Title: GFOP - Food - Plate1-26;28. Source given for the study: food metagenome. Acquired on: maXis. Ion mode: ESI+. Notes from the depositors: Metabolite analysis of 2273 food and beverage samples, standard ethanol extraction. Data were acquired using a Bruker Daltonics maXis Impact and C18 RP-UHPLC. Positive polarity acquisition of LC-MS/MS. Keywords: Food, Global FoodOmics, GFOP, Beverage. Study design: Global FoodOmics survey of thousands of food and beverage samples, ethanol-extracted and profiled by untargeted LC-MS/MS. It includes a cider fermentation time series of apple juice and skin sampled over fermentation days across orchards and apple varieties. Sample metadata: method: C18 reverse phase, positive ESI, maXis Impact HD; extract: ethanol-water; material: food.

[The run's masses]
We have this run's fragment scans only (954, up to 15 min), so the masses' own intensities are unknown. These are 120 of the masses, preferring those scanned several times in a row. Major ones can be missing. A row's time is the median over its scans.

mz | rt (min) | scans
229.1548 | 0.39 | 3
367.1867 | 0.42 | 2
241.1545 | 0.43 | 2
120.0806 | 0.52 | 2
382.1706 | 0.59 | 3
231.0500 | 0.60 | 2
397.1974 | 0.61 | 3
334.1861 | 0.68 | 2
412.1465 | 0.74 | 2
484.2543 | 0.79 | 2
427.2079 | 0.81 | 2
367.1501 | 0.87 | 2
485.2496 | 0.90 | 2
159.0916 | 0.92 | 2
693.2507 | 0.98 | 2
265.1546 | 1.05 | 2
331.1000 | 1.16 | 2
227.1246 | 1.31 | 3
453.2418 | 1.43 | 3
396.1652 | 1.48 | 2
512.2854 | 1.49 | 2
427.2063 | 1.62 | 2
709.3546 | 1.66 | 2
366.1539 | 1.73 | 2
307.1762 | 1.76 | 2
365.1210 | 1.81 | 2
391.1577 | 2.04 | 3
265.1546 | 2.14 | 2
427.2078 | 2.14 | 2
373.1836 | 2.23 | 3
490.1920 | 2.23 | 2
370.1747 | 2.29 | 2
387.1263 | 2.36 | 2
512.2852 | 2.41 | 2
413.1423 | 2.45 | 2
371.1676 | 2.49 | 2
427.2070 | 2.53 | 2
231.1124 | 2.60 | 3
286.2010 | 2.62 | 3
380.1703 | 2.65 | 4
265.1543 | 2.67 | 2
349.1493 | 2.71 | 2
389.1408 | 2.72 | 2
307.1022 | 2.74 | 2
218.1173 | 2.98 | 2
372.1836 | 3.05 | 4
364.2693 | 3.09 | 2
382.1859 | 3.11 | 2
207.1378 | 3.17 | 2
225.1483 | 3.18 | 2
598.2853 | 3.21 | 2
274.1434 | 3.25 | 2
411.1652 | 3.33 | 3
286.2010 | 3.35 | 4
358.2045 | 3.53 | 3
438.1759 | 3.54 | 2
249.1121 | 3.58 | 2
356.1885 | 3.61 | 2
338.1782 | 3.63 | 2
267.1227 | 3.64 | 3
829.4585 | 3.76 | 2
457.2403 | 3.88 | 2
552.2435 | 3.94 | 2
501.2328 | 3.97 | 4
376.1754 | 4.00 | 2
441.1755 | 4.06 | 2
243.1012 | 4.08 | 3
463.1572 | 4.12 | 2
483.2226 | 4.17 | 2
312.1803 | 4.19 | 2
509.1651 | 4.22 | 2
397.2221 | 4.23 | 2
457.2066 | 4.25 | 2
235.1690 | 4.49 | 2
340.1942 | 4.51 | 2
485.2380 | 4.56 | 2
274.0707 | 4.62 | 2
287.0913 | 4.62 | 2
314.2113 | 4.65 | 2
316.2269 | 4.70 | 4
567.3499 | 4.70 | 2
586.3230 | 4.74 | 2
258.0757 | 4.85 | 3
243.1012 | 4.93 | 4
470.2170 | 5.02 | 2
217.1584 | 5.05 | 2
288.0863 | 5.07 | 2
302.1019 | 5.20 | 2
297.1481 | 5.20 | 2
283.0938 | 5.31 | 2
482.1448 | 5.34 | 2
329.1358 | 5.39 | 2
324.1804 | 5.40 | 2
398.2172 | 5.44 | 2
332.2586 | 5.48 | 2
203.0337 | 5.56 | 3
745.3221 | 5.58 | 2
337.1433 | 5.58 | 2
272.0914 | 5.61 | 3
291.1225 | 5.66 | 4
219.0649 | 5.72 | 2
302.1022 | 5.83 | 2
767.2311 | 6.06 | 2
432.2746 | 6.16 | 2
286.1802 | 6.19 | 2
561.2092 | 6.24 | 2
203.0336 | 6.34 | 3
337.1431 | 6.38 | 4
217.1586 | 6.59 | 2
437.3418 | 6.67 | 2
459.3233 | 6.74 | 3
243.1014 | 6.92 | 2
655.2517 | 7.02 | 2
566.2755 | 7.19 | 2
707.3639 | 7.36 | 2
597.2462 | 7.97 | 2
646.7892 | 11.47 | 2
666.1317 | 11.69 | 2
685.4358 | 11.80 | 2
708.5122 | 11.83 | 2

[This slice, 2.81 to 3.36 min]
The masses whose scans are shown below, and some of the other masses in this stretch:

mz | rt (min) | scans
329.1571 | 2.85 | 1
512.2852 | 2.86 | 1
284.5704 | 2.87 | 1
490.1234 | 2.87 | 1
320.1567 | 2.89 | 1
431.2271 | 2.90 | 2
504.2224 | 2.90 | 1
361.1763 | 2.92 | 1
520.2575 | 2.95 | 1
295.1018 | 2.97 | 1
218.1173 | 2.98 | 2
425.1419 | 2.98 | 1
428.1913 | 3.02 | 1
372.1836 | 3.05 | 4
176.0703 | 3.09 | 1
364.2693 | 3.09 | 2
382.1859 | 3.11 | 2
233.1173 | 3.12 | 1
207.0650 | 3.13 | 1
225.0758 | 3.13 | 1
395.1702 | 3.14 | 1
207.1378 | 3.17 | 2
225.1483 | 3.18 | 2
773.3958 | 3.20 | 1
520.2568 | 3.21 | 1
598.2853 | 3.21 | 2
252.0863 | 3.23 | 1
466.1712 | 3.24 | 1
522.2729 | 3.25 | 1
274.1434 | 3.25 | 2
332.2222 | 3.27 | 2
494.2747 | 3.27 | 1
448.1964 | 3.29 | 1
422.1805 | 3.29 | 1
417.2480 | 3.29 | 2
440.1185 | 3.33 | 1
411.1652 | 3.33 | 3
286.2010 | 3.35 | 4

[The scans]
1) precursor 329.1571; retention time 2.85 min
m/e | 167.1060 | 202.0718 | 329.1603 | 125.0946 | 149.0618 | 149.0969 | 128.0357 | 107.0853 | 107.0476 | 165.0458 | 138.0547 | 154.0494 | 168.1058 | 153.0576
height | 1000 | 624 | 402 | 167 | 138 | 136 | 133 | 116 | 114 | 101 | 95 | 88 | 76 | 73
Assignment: Fragments with one fitting formula: 154.0494 C7H8NO3+, 138.0547 C7H8NO2+, 107.0853 C8H11+.

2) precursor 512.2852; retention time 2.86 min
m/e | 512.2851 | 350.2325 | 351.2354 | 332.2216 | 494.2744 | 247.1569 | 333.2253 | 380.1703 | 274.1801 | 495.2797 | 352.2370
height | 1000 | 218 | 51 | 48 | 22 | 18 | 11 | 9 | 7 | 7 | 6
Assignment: Mass differences fit H2O to 494.2744, C6H10O5 to 350.2325, C6H12O6 to 332.2216. C26H42NO9+; most likely C26H41NO9 as [M+H]+. No structure assigned.

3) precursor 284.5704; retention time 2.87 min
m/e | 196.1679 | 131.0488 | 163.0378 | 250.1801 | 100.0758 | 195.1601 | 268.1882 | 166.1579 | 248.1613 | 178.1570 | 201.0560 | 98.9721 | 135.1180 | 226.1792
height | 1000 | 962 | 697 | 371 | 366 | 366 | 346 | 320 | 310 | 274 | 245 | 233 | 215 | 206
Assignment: Unknown.

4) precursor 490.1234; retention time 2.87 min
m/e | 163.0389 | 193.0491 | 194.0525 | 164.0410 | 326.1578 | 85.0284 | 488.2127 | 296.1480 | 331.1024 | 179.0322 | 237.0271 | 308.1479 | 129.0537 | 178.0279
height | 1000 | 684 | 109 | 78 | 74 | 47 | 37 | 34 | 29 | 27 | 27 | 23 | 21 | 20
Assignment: No annotation.

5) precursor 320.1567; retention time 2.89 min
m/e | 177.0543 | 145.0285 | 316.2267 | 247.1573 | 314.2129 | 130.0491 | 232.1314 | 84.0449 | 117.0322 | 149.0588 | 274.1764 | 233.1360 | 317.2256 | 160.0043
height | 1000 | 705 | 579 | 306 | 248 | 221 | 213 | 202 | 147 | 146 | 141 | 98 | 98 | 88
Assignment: Fragments with one fitting formula: 130.0491 C5H8NO3+, 84.0449 C4H6NO+. Commonly read as 84.0449 (glutamate or glutamine fragment), though other structures fit.

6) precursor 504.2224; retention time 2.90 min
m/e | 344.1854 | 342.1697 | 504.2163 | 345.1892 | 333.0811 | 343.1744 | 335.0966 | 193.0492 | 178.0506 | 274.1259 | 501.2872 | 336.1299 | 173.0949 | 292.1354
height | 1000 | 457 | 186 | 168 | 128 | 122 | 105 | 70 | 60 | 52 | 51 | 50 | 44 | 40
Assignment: Mass differences fit C6H10O5 to 342.1697. Best ion formula, uncertain: C26H34NO9+.

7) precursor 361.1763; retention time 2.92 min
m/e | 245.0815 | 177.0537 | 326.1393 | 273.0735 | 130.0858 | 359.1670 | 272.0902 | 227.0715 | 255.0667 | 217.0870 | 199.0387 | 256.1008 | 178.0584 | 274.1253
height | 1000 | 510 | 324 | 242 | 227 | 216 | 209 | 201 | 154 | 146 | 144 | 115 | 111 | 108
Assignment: Mass differences fit H2O + NH3 to 326.1393. Best ion formula, uncertain: C19H25N2O5+.

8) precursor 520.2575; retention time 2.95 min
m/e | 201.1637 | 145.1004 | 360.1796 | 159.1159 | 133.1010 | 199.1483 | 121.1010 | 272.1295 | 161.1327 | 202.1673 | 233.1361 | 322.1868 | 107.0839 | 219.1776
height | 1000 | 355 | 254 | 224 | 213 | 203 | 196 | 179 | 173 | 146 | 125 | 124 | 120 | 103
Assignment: Best ion formula, uncertain: C24H42NO9S+.

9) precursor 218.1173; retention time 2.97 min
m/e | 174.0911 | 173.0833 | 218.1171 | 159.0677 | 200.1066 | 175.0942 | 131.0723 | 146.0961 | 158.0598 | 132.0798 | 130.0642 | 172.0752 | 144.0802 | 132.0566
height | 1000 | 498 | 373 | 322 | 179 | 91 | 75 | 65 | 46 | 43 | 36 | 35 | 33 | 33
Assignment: Level 3: related to the [M]+ ion of Pycnarrhine, COc1cc2c(cc1O)C=[N+](C)CC2, with +C2H2 (+26.0157 Da). (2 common, 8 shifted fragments) That gives C13H16NO2+. The formula is firmer than the structure.

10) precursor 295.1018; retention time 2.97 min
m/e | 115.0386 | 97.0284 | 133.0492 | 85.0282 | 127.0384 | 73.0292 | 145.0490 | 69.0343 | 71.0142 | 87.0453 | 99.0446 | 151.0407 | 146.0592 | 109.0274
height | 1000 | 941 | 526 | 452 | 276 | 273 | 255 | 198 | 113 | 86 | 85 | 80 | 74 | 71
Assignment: Ion formula C11H19O9+; adduct and structure open.

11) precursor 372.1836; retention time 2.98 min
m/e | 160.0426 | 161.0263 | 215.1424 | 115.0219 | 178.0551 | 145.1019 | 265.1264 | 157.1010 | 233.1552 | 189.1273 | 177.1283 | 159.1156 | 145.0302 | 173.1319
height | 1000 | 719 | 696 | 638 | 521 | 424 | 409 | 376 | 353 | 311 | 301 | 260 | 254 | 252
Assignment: C18H30NO5S+; most likely C18H29NO5S as [M+H]+. No structure assigned. This scan alone may not settle the call.

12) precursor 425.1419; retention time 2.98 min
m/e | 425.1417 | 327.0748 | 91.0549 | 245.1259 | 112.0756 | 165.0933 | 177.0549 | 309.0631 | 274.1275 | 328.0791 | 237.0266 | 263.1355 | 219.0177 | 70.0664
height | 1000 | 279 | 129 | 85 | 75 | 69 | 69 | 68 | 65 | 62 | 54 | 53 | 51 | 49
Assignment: Fragments with one fitting formula: 112.0756 C6H10NO+.

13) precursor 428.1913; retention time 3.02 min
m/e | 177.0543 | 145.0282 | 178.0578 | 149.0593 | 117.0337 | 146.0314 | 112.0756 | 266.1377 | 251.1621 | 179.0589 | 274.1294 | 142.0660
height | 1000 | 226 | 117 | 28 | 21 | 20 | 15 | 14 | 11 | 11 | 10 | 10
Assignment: Ion formula C20H30NO9+; adduct and structure open.

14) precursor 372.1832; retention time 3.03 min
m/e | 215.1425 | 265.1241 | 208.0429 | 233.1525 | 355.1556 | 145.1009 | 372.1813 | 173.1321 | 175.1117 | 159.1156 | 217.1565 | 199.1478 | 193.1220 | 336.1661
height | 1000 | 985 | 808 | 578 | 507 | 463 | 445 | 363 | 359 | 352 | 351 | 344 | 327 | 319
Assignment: Ion formula C18H30NO5S+; adduct and structure open.

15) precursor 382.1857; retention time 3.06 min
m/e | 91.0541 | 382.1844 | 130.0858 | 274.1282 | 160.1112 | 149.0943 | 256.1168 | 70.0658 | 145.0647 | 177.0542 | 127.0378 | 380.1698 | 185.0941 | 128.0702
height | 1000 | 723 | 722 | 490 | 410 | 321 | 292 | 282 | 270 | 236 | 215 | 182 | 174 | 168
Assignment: Best ion formula, uncertain: C19H28NO7+. This scan alone may not settle the call.

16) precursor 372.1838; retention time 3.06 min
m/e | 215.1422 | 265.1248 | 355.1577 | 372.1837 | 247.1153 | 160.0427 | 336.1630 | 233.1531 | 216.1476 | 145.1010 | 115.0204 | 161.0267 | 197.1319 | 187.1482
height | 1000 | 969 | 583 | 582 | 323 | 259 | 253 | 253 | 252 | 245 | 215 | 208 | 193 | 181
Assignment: Mass differences fit NH3 to 355.1577, 2 H2O to 336.1630. C18H30NO5S+; most likely C18H29NO5S as [M+H]+. No structure assigned.

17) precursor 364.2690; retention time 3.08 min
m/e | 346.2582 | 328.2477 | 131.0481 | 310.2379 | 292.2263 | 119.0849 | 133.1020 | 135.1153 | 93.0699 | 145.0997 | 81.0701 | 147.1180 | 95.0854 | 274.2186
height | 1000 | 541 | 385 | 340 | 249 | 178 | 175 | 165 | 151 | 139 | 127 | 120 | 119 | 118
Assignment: C18H38NO6+; most likely C18H37NO6 as [M+H]+. No structure assigned.
Possible structures for C18H37NO6 [M+H]+ (probability): OCCCC(O)CCCCCCCCC(O)C1NC(CO)C(O)C1O: 0.23; OCCCC(O)C(O)CCCCCCCCC1NC(CO)C(O)C1O: 0.03; OCCCCC(O)CCC(O)CCCCCC1NC(CO)C(O)C1O (in silico): 0.03; OCCCCC(O)CCCCCCCC(O)C1NC(CO)C(O)C1O (in silico): 0.03; other: 0.68

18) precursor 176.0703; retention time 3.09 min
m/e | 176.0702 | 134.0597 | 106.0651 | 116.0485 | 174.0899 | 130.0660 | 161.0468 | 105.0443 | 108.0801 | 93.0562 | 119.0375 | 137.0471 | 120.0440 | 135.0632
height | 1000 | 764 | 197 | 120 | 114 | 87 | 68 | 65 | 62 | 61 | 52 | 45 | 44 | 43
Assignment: Mass differences fit C2H2O to 134.0597, C2H4O2 to 116.0485. Best ion formula, uncertain: C10H10NO2+. This spectrum alone may not be enough to confirm it.
Possible structures for C10H9NO2 [M+H]+ (probability): 1-hydroxy-2-methylquinolin-4-one, Cc1cc(=O)c2ccccc2n1O: 0.33; other: 0.67

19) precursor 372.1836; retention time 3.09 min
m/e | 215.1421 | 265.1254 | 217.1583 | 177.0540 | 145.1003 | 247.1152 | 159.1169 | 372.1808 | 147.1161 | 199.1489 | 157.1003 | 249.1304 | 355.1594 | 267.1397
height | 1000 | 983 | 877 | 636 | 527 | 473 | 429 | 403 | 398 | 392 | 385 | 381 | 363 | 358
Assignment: C18H30NO5S+; most likely C18H29NO5S as [M+H]+. No structure assigned.

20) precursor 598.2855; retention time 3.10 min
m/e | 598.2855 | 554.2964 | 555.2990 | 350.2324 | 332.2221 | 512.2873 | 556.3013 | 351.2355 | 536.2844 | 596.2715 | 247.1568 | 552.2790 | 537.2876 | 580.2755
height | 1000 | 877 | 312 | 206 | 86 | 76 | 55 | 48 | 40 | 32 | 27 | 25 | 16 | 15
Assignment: Mass differences fit CO2 to 554.2964. Best ion formula, uncertain: C29H44NO12+.

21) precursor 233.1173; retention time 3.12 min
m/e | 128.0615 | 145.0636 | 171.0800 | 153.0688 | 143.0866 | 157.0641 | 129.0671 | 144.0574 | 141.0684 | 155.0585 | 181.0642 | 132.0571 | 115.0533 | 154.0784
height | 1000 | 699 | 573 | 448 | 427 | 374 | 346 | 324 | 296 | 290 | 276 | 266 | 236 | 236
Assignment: Ion formula C14H17O3+; adduct and structure open.
Possible structures for C14H16O3 [M+H]+ (probability): fraxinellone, CC1=C2C(=O)OC(c3ccoc3)C2(C)CCC1: 0.10; other: 0.90

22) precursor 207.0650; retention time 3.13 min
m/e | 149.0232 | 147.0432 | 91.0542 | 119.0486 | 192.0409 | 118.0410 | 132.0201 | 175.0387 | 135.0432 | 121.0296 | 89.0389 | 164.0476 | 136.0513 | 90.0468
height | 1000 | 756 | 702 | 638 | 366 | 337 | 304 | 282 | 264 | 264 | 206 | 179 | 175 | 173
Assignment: Ion formula C11H11O4+; adduct and structure open.

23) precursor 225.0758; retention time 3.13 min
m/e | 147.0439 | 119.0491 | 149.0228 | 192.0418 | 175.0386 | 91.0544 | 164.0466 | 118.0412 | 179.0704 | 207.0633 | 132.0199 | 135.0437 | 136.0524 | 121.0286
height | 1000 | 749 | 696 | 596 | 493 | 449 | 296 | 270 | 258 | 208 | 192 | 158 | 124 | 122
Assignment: Formula C11H12O5, ion [M+H]+. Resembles Sinapic acid (COc1cc(C=CC(=O)O)cc(OC)c1O) but not peak for peak; possibly an isomer.

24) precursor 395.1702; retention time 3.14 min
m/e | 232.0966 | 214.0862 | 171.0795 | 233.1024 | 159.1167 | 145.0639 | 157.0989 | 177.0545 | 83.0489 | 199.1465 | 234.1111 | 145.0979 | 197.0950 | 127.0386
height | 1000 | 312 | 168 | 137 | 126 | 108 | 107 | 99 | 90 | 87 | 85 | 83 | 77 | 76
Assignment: Fragments with one fitting formula: 159.1167 C12H15+, 127.0386 C6H7O3+, 83.0489 C5H7O+.

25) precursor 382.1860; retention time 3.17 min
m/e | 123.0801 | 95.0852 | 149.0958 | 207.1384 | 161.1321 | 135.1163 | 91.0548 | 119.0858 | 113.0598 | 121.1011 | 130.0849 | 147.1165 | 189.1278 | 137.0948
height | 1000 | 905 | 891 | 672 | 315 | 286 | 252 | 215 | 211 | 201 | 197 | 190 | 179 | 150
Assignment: Best ion formula, uncertain: C19H28NO7+.

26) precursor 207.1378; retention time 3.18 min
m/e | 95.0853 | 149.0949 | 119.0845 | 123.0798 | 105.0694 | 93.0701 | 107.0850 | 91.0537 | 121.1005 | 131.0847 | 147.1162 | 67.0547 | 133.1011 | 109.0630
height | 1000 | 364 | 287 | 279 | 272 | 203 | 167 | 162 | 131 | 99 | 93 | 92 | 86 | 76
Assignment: Ion formula C13H19O2+; adduct and structure open.

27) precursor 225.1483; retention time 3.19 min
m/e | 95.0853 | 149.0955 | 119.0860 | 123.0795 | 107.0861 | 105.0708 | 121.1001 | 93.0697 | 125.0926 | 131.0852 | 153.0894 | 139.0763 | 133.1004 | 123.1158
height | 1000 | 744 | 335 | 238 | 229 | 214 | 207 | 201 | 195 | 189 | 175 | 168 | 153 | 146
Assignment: C13H21O3+; most likely C13H20O3 as [M+H]+. No structure assigned.

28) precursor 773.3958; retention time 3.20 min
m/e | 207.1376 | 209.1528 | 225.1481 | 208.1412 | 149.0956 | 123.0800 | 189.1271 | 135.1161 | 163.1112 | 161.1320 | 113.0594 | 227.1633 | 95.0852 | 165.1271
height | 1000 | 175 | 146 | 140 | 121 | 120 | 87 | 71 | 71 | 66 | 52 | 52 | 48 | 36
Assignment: Ion formula C38H61O16+; adduct and structure open.
Possible structures for C19H30O8 [2M+H]+ (probability): CC1=C(C=CC(C)O)C(C)(C)CC(OC2OC(CO)C(O)C(O)C2O)C1=O (in silico): 0.13; Apocynoside I, CC(O)C=CC1C(COC2OC(CO)C(O)C(O)C2O)=CC(=O)CC1(C)C: 0.05; CC1=CC(=O)CC(C)(C)C1=CC(O)C(C)OC1OC(CO)C(O)C(O)C1O: 0.04; CC1=C(C=CC(C)OC2OC(CO)C(O)C(O)C2O)C(C)(C)CC(O)C1=O: 0.04; other: 0.74

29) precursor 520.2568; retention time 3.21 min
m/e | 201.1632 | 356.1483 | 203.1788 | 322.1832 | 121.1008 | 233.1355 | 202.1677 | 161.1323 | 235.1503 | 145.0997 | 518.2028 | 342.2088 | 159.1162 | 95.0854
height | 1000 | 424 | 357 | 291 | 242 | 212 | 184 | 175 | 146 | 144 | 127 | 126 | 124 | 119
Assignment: Best ion formula, uncertain: C24H42NO9S+.

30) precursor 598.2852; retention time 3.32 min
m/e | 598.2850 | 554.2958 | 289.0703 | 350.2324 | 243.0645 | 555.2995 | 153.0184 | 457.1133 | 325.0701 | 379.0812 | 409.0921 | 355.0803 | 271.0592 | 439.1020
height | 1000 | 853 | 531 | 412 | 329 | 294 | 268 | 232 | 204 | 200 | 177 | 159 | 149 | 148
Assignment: Mass differences fit CO2 to 554.2958.

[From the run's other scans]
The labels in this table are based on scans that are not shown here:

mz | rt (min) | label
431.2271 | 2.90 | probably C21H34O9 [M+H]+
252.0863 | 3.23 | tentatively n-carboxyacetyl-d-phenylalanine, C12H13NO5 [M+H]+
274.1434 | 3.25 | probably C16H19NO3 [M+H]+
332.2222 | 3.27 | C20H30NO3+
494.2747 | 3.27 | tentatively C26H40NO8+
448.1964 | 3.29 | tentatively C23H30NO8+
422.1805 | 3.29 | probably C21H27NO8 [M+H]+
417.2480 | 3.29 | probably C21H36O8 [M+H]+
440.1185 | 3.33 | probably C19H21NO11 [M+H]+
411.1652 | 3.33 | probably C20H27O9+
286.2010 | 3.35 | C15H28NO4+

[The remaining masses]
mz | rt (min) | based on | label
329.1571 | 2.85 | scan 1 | unknown
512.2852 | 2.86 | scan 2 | probably C26H41NO9 [M+H]+
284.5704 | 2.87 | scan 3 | unknown
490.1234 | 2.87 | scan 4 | unknown
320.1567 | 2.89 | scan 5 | unknown
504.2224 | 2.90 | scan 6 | tentatively C26H34NO9+
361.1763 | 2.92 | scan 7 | tentatively C19H25N2O5+
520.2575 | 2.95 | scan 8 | tentatively C24H42NO9S+
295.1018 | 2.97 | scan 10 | C11H19O9+
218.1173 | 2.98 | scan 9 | C13H16NO2+
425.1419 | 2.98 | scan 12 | unknown
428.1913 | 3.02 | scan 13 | C20H30NO9+
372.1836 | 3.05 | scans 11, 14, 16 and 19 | probably C18H29NO5S [M+H]+
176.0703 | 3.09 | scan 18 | tentatively C10H10NO2+
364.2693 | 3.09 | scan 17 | probably C18H37NO6 [M+H]+
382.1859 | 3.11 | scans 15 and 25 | tentatively C19H28NO7+
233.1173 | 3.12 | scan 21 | C14H17O3+
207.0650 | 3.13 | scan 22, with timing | probably [M+H-H2O]+ of the molecule that gives 225.0758 (tentatively Sinapic acid or an isomer)
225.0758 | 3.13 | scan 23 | tentatively Sinapic acid or an isomer, C11H12O5 [M+H]+
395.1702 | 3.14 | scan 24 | unknown
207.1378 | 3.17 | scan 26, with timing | probably [M+H-H2O]+ of the molecule that gives 225.1483 (C13H20O3)
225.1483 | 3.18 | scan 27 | probably C13H20O3 [M+H]+
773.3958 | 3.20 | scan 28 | C38H61O16+
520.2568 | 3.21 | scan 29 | tentatively C24H42NO9S+
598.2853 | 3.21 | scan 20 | tentatively C29H44NO12+
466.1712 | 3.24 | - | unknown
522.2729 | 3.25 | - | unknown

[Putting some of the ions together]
- At 3.13 min, 2 masses probably come from one molecule, tentatively Sinapic acid or an isomer (C11H12O5): 225.0758 [M+H]+ and 207.0650 [M+H-H2O]+.
- At 3.18 min, 2 masses probably come from one molecule, C13H20O3: 225.1483 [M+H]+ and 207.1378 [M+H-H2O]+.